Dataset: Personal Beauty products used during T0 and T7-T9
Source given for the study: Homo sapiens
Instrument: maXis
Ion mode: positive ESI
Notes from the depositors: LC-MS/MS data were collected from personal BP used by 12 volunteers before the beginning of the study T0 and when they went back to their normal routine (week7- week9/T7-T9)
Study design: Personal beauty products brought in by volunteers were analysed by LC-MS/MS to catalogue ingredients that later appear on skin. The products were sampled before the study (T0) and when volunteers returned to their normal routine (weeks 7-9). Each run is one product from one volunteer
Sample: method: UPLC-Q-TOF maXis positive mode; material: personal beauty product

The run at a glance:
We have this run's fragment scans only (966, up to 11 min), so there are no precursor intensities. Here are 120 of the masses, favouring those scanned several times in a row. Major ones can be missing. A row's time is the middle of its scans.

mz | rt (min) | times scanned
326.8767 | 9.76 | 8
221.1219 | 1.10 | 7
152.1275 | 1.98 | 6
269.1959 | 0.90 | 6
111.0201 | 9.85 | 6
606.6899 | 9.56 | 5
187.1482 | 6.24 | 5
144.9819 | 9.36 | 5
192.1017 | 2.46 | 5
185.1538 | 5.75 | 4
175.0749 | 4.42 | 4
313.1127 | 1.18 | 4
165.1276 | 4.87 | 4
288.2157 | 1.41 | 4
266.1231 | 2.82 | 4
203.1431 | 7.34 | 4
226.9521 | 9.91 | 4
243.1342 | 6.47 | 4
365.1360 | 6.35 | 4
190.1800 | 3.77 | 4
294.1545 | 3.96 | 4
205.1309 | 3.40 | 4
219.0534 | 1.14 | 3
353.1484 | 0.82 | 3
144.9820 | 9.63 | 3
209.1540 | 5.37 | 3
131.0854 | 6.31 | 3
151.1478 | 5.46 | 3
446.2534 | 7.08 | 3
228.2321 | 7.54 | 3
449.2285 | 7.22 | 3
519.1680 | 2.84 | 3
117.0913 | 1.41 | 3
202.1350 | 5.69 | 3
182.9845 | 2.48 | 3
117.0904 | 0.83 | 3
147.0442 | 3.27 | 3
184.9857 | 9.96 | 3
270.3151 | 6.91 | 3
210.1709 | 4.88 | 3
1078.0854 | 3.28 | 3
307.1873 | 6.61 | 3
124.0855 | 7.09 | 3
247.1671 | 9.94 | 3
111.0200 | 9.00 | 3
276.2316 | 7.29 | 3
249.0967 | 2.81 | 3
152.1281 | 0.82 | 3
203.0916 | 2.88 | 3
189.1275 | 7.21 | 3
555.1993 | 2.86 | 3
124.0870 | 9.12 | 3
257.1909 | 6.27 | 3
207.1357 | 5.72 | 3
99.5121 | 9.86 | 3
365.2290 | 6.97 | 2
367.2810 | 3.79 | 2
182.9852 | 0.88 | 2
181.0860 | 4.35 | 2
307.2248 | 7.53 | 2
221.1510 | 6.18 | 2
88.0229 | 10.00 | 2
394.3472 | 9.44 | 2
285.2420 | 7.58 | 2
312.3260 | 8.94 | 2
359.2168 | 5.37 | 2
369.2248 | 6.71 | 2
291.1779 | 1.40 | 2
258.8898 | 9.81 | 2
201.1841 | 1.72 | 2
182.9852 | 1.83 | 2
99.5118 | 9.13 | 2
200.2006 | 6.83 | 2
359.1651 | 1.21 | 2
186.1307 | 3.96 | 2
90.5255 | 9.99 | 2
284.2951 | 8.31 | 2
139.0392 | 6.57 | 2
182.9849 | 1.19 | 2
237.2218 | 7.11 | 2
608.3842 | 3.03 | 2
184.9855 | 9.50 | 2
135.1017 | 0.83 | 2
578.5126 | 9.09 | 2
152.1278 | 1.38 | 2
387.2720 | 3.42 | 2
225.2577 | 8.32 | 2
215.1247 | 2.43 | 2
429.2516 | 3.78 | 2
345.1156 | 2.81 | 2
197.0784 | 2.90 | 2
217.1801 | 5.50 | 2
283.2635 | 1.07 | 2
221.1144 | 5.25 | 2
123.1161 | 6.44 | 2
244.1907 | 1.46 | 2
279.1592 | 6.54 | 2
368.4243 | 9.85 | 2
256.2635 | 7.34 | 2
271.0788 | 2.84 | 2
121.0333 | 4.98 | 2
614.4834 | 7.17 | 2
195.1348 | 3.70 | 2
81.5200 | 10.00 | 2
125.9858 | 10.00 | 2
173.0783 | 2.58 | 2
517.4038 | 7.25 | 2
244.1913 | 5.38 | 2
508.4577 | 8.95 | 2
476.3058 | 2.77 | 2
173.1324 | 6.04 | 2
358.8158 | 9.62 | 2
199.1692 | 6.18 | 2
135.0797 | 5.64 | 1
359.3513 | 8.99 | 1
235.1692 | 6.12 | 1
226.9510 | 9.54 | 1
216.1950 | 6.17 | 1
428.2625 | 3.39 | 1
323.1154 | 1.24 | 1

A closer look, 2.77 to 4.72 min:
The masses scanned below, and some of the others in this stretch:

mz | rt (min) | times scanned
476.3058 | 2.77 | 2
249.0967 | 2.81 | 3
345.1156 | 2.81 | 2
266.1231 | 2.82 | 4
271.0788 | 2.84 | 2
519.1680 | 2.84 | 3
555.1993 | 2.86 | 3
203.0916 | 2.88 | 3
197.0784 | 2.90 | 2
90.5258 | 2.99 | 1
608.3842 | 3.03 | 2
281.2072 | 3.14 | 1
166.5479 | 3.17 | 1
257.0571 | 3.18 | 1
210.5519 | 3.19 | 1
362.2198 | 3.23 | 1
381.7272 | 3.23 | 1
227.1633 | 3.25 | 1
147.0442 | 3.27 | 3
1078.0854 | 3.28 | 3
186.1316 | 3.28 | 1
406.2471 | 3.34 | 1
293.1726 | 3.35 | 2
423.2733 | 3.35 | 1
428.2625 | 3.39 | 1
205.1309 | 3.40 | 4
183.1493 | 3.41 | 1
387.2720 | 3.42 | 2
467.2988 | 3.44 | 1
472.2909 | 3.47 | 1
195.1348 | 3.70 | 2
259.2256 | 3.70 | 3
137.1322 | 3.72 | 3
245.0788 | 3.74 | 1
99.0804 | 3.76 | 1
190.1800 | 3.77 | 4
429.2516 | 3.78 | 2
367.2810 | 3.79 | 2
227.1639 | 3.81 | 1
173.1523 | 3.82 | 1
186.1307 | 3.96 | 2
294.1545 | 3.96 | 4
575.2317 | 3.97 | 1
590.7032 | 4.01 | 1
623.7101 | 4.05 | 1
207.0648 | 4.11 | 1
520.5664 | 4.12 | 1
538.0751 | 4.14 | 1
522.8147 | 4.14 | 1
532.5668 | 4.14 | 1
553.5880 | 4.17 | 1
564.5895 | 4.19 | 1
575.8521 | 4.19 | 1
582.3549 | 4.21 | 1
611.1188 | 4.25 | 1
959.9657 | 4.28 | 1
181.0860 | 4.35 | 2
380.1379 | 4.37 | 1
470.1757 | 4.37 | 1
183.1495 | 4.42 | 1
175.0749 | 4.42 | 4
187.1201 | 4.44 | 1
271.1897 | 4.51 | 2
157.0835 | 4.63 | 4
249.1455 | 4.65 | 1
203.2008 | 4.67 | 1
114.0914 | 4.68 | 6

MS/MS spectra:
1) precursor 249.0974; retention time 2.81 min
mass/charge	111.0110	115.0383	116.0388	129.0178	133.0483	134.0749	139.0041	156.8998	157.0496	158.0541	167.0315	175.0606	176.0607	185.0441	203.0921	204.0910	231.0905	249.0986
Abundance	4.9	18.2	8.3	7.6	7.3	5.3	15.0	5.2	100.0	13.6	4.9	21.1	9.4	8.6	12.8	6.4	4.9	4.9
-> Likely formula C10H16O7 ([M+H]+, ion C10H17O7+). Likely class: Carboxylic acids and derivatives.
Chance of each structure for C10H16O7 [M+H]+:
  23% CCOC(=O)CC(O)(CC(=O)OCC)C(=O)O
  23% 5-ethoxy-3-ethoxycarbonyl-3-hydroxy-5-oxopentanoic acid, CCOC(=O)CC(O)(CC(=O)O)C(=O)OCC
  54% other

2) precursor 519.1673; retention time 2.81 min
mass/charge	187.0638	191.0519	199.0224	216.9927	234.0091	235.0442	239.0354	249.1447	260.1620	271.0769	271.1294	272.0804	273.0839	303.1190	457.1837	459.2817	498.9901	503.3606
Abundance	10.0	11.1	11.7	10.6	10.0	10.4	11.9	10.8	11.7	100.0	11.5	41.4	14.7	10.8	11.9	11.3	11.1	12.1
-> Appears at about the same time as scan 1, and the two masses fit one molecule, C10H16O7, as [M+H]+ there and [2M+Na]+ here. So this ion is probably C20H32NaO14+.

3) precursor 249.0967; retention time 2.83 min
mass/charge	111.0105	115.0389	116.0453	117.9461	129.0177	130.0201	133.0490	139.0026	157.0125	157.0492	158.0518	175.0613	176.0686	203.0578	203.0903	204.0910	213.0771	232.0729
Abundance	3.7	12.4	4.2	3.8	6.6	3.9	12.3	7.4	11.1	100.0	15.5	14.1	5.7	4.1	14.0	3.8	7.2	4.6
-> Likely formula C10H16O7 ([M+H]+, ion C10H17O7+). Likely class: Carboxylic acids and derivatives.
Chance of each structure for C10H16O7 [M+H]+:
  23% CCOC(=O)CC(O)(CC(=O)OCC)C(=O)O
  23% 5-ethoxy-3-ethoxycarbonyl-3-hydroxy-5-oxopentanoic acid, CCOC(=O)CC(O)(CC(=O)O)C(=O)OCC
  54% other

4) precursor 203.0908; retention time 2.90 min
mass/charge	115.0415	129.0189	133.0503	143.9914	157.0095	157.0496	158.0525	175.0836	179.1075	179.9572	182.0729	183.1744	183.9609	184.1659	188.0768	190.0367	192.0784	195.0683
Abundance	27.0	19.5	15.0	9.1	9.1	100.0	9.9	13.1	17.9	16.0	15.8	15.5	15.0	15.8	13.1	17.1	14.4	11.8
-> Precursor loses C2H6O to 157.0496. Tentative composition C9H15O5+. Possibly formed in the source. Some main peaks are unassigned, so the spectrum may be mixed.

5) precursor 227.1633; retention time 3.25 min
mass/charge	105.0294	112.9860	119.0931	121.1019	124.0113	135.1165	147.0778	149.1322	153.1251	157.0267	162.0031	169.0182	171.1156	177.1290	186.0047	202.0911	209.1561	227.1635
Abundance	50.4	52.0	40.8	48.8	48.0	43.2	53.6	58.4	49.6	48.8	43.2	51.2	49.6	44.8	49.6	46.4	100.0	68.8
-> Composition C13H23O3+; not identified further. This scan alone may not settle the call. Some main peaks are unassigned, so the spectrum may be mixed.

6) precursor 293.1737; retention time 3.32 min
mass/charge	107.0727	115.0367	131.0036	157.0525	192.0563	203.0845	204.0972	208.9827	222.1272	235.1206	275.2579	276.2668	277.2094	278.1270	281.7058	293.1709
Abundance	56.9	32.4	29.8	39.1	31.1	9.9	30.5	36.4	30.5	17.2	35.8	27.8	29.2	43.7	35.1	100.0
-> Tentative composition C15H26NaO4+. This ion alone may not settle the call. Some main peaks are unassigned, so the spectrum may be mixed.

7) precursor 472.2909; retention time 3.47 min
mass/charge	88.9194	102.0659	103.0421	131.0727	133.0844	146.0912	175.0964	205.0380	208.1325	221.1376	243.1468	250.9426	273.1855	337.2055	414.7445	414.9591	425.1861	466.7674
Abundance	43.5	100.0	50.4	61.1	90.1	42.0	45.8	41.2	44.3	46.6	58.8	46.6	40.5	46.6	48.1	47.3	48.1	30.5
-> By mass alone: 146.0912 C5H12N3O2+.

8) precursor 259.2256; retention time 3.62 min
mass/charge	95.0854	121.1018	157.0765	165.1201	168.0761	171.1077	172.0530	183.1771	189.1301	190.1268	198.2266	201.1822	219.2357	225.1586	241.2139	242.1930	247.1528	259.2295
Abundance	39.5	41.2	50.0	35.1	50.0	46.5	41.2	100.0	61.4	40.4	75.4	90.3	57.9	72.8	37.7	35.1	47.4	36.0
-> Precursor loses H2O to 241.2139.

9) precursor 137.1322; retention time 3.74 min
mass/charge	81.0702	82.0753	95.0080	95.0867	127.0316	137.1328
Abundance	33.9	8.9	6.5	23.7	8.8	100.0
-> Composition C10H17+; not identified further.

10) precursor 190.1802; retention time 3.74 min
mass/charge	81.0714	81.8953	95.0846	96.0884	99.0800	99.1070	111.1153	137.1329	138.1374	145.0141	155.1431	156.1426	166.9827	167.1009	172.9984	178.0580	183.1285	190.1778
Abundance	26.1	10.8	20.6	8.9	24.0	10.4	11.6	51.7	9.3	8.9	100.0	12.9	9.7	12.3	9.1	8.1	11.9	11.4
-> Composition C10H24NO2+; not identified further.

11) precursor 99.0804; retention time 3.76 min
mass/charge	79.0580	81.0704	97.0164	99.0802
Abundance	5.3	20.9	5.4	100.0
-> Precursor loses H2O to 81.0704. Likely formula C6H10O ([M+H]+, ion C6H11O+).
Chance of each structure for C6H10O [M+H]+:
  16% Cyclohexanone, O=C1CCCCC1
  11% 1-methyl-2-methylidenecyclobutan-1-ol, C=C1CCC1(C)O
  7% 1-methyl-2-oxabicyclo[2.2.0]hexane, CC12CCC1CO2
  66% other

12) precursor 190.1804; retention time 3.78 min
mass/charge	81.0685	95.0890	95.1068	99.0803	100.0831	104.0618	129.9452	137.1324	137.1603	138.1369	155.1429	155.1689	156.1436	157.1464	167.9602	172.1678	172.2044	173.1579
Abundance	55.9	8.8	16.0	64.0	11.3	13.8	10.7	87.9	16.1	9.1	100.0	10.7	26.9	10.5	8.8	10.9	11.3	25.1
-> Composition C10H24NO2+; not identified further.

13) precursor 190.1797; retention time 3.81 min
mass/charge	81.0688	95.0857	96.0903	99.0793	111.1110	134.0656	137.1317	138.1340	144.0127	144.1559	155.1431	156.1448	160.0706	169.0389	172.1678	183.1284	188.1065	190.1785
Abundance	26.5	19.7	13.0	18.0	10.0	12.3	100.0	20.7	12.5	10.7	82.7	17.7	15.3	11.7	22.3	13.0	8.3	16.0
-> Composition C10H24NO2+; not identified further.

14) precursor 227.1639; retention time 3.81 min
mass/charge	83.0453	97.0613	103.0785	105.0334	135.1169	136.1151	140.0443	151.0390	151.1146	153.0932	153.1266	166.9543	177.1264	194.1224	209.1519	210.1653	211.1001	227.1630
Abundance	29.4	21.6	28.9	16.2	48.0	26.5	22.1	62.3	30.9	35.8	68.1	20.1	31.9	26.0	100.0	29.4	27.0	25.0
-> Precursor loses H2O to 209.1519. Likely formula C13H22O3 ([M+H]+, ion C13H23O3+). Some main peaks are unassigned, so the spectrum may be mixed.

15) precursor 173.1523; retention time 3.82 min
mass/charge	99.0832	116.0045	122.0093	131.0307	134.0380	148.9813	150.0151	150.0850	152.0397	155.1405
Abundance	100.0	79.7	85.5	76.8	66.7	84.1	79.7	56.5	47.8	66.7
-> Precursor loses H2O to 155.1405. Tentative composition C10H21O2+. This scan alone may not settle the call. Some main peaks are unassigned, so the spectrum may be mixed.

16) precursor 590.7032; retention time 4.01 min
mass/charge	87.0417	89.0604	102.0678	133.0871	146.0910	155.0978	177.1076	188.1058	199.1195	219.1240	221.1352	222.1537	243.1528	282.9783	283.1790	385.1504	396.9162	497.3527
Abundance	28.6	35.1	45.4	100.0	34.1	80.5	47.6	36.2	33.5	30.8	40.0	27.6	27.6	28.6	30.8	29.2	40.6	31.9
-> By mass alone: 146.0910 C5H12N3O2+, 89.0604 C4H9O2+.

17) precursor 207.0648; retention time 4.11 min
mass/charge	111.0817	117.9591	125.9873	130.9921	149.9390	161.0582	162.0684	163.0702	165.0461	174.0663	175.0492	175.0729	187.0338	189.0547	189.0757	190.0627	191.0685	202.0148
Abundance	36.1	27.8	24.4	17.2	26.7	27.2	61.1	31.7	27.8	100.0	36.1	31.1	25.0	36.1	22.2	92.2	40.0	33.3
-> Precursor loses H2O to 189.0547, CH2O2 to 161.0582. Tentative composition C11H11O4+.

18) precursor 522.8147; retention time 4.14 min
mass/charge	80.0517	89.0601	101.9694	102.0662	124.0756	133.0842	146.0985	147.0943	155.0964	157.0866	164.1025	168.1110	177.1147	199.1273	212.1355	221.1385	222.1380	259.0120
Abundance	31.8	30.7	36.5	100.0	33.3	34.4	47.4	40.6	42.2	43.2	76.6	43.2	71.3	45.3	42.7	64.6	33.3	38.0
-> By mass alone: 89.0601 C4H9O2+.

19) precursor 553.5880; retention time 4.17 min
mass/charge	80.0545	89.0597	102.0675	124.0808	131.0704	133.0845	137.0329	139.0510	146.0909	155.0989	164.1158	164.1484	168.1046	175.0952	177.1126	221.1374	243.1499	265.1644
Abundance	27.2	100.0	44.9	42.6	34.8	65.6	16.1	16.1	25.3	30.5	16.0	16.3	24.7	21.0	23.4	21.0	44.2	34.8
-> By mass alone: 146.0909 C5H12N3O2+, 89.0597 C4H9O2+.

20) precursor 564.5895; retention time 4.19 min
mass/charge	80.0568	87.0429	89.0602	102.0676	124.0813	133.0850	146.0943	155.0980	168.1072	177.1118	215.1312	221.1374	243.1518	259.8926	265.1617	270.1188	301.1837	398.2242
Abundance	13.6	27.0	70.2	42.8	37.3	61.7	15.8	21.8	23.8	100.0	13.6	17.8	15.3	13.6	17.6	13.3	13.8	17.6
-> By mass alone: 89.0602 C4H9O2+, 87.0429 C4H7O2+.

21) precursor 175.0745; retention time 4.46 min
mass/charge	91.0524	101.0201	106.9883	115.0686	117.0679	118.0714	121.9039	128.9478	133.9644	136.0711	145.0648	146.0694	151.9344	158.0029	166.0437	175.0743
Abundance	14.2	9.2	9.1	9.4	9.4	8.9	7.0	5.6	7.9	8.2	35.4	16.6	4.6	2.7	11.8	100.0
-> Precursor loses CH2O to 145.0648. Composition C11H11O2+; not identified further. This scan alone may not settle the call.

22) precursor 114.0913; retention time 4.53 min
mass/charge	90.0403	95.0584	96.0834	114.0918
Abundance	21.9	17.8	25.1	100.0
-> Composition C6H12NO+; not identified further.

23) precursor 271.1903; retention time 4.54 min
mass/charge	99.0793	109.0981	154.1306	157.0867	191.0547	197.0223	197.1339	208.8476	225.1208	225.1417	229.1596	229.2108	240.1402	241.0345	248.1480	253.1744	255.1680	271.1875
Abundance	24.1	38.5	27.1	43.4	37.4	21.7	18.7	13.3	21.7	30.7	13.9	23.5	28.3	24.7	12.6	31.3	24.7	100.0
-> Tentative composition C15H27O4+. This scan alone may not settle the call. Some main peaks are unassigned, so the spectrum may be mixed.

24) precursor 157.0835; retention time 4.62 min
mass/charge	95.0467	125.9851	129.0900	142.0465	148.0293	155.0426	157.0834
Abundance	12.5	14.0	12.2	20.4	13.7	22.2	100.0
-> Tentative composition C6H14NaO3+. This ion alone may not settle the call.

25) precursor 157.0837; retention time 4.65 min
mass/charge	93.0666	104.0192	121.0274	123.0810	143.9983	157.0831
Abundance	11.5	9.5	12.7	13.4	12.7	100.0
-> Precursor loses CH2O2 + H2O to 93.0666. Tentative composition C6H14NaO3+. This ion alone may not settle the call.

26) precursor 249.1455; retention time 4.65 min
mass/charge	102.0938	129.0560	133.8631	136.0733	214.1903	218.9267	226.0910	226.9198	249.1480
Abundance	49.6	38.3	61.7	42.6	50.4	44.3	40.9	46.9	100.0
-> Tentative composition C13H22NaO3+. This ion alone may not settle the call. Some main peaks are unassigned, so the spectrum may be mixed.

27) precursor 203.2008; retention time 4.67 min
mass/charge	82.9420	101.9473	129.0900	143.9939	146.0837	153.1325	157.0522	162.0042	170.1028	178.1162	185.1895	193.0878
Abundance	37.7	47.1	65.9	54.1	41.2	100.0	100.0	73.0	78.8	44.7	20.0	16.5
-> Precursor loses H2O to 185.1895. Tentative composition C12H27O2+. This scan alone may not settle the call. Some main peaks are unassigned, so the spectrum may be mixed.

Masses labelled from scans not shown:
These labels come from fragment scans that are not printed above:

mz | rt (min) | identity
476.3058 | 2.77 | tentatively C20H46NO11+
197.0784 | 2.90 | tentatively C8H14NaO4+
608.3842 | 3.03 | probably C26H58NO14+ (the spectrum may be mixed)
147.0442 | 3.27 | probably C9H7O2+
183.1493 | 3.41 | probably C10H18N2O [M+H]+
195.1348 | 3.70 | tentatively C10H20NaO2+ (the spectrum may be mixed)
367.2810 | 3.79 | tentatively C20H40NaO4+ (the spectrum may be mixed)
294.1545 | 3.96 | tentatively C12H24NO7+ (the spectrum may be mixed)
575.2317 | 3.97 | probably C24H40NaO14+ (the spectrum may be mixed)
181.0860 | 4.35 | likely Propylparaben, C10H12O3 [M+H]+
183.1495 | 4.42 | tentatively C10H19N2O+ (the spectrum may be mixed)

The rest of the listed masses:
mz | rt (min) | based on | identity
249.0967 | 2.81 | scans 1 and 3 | probably C10H16O7 [M+H]+
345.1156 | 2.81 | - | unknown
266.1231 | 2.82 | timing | probably [M+NH4]+ of the molecule that gives 249.0967 (C10H16O7)
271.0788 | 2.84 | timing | probably [M+Na]+ of the molecule that gives 249.0967 (C10H16O7)
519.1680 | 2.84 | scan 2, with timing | probably [2M+Na]+ of the molecule that gives 249.0967 (C10H16O7)
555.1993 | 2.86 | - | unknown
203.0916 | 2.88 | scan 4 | tentatively C9H15O5+ (the spectrum may be mixed)
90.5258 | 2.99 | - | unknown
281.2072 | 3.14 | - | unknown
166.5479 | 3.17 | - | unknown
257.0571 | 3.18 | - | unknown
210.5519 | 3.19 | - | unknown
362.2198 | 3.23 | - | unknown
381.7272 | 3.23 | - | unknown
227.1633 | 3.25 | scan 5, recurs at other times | probably C13H23O3+ (the spectrum may be mixed) (perhaps background, or a peak's tail)
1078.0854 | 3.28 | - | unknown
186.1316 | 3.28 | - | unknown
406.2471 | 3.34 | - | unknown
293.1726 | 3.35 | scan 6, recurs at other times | tentatively C15H26NaO4+ (the spectrum may be mixed) (perhaps background, or a peak's tail)
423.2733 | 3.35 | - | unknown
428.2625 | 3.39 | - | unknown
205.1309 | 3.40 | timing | probably [M+Na]+ of the molecule that gives 183.1493 (C10H18N2O)
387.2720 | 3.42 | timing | probably [2M+Na]+ of the molecule that gives 183.1493 (C10H18N2O)
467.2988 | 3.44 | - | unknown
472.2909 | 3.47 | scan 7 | unknown
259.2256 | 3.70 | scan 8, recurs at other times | unknown (perhaps background, or a peak's tail)
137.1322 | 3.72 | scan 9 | C10H17+
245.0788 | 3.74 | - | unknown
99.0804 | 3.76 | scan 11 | probably C6H10O [M+H]+
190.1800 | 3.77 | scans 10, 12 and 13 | C10H24NO2+
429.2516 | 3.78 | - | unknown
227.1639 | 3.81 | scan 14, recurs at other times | probably C13H22O3 [M+H]+ (the spectrum may be mixed) (perhaps background, or a peak's tail)
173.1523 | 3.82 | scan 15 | tentatively C10H21O2+ (the spectrum may be mixed)
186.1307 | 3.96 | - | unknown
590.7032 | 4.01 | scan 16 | unknown
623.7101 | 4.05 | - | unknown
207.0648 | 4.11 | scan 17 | tentatively C11H11O4+
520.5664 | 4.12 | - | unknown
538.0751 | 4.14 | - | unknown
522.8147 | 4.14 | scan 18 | unknown
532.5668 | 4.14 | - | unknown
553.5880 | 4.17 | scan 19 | unknown
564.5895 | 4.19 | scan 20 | unknown
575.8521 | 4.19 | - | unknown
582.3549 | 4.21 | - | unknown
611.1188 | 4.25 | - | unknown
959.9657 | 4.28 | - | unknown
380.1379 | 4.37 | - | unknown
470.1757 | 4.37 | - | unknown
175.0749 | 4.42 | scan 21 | probably C11H11O2+
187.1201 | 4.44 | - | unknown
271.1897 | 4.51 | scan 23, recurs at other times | tentatively C15H27O4+ (the spectrum may be mixed) (perhaps background, or a peak's tail)
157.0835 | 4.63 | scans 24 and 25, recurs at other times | tentatively C6H14NaO3+ (perhaps background, or a peak's tail)
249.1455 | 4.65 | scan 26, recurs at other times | tentatively C13H22NaO3+ (the spectrum may be mixed) (perhaps background, or a peak's tail)
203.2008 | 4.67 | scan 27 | tentatively C12H27O2+ (the spectrum may be mixed)
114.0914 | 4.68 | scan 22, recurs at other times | probably C6H12NO+ (perhaps background, or a peak's tail)

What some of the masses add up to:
- At 2.81 min, 4 masses probably come from one molecule, C10H16O7: 249.0967 [M+H]+, 271.0788 [M+Na]+, 266.1231 [M+NH4]+ and 519.1680 [2M+Na]+.
- At 3.41 min, 3 masses probably come from one molecule, C10H18N2O: 183.1493 [M+H]+, 205.1309 [M+Na]+ and 387.2720 [2M+Na]+.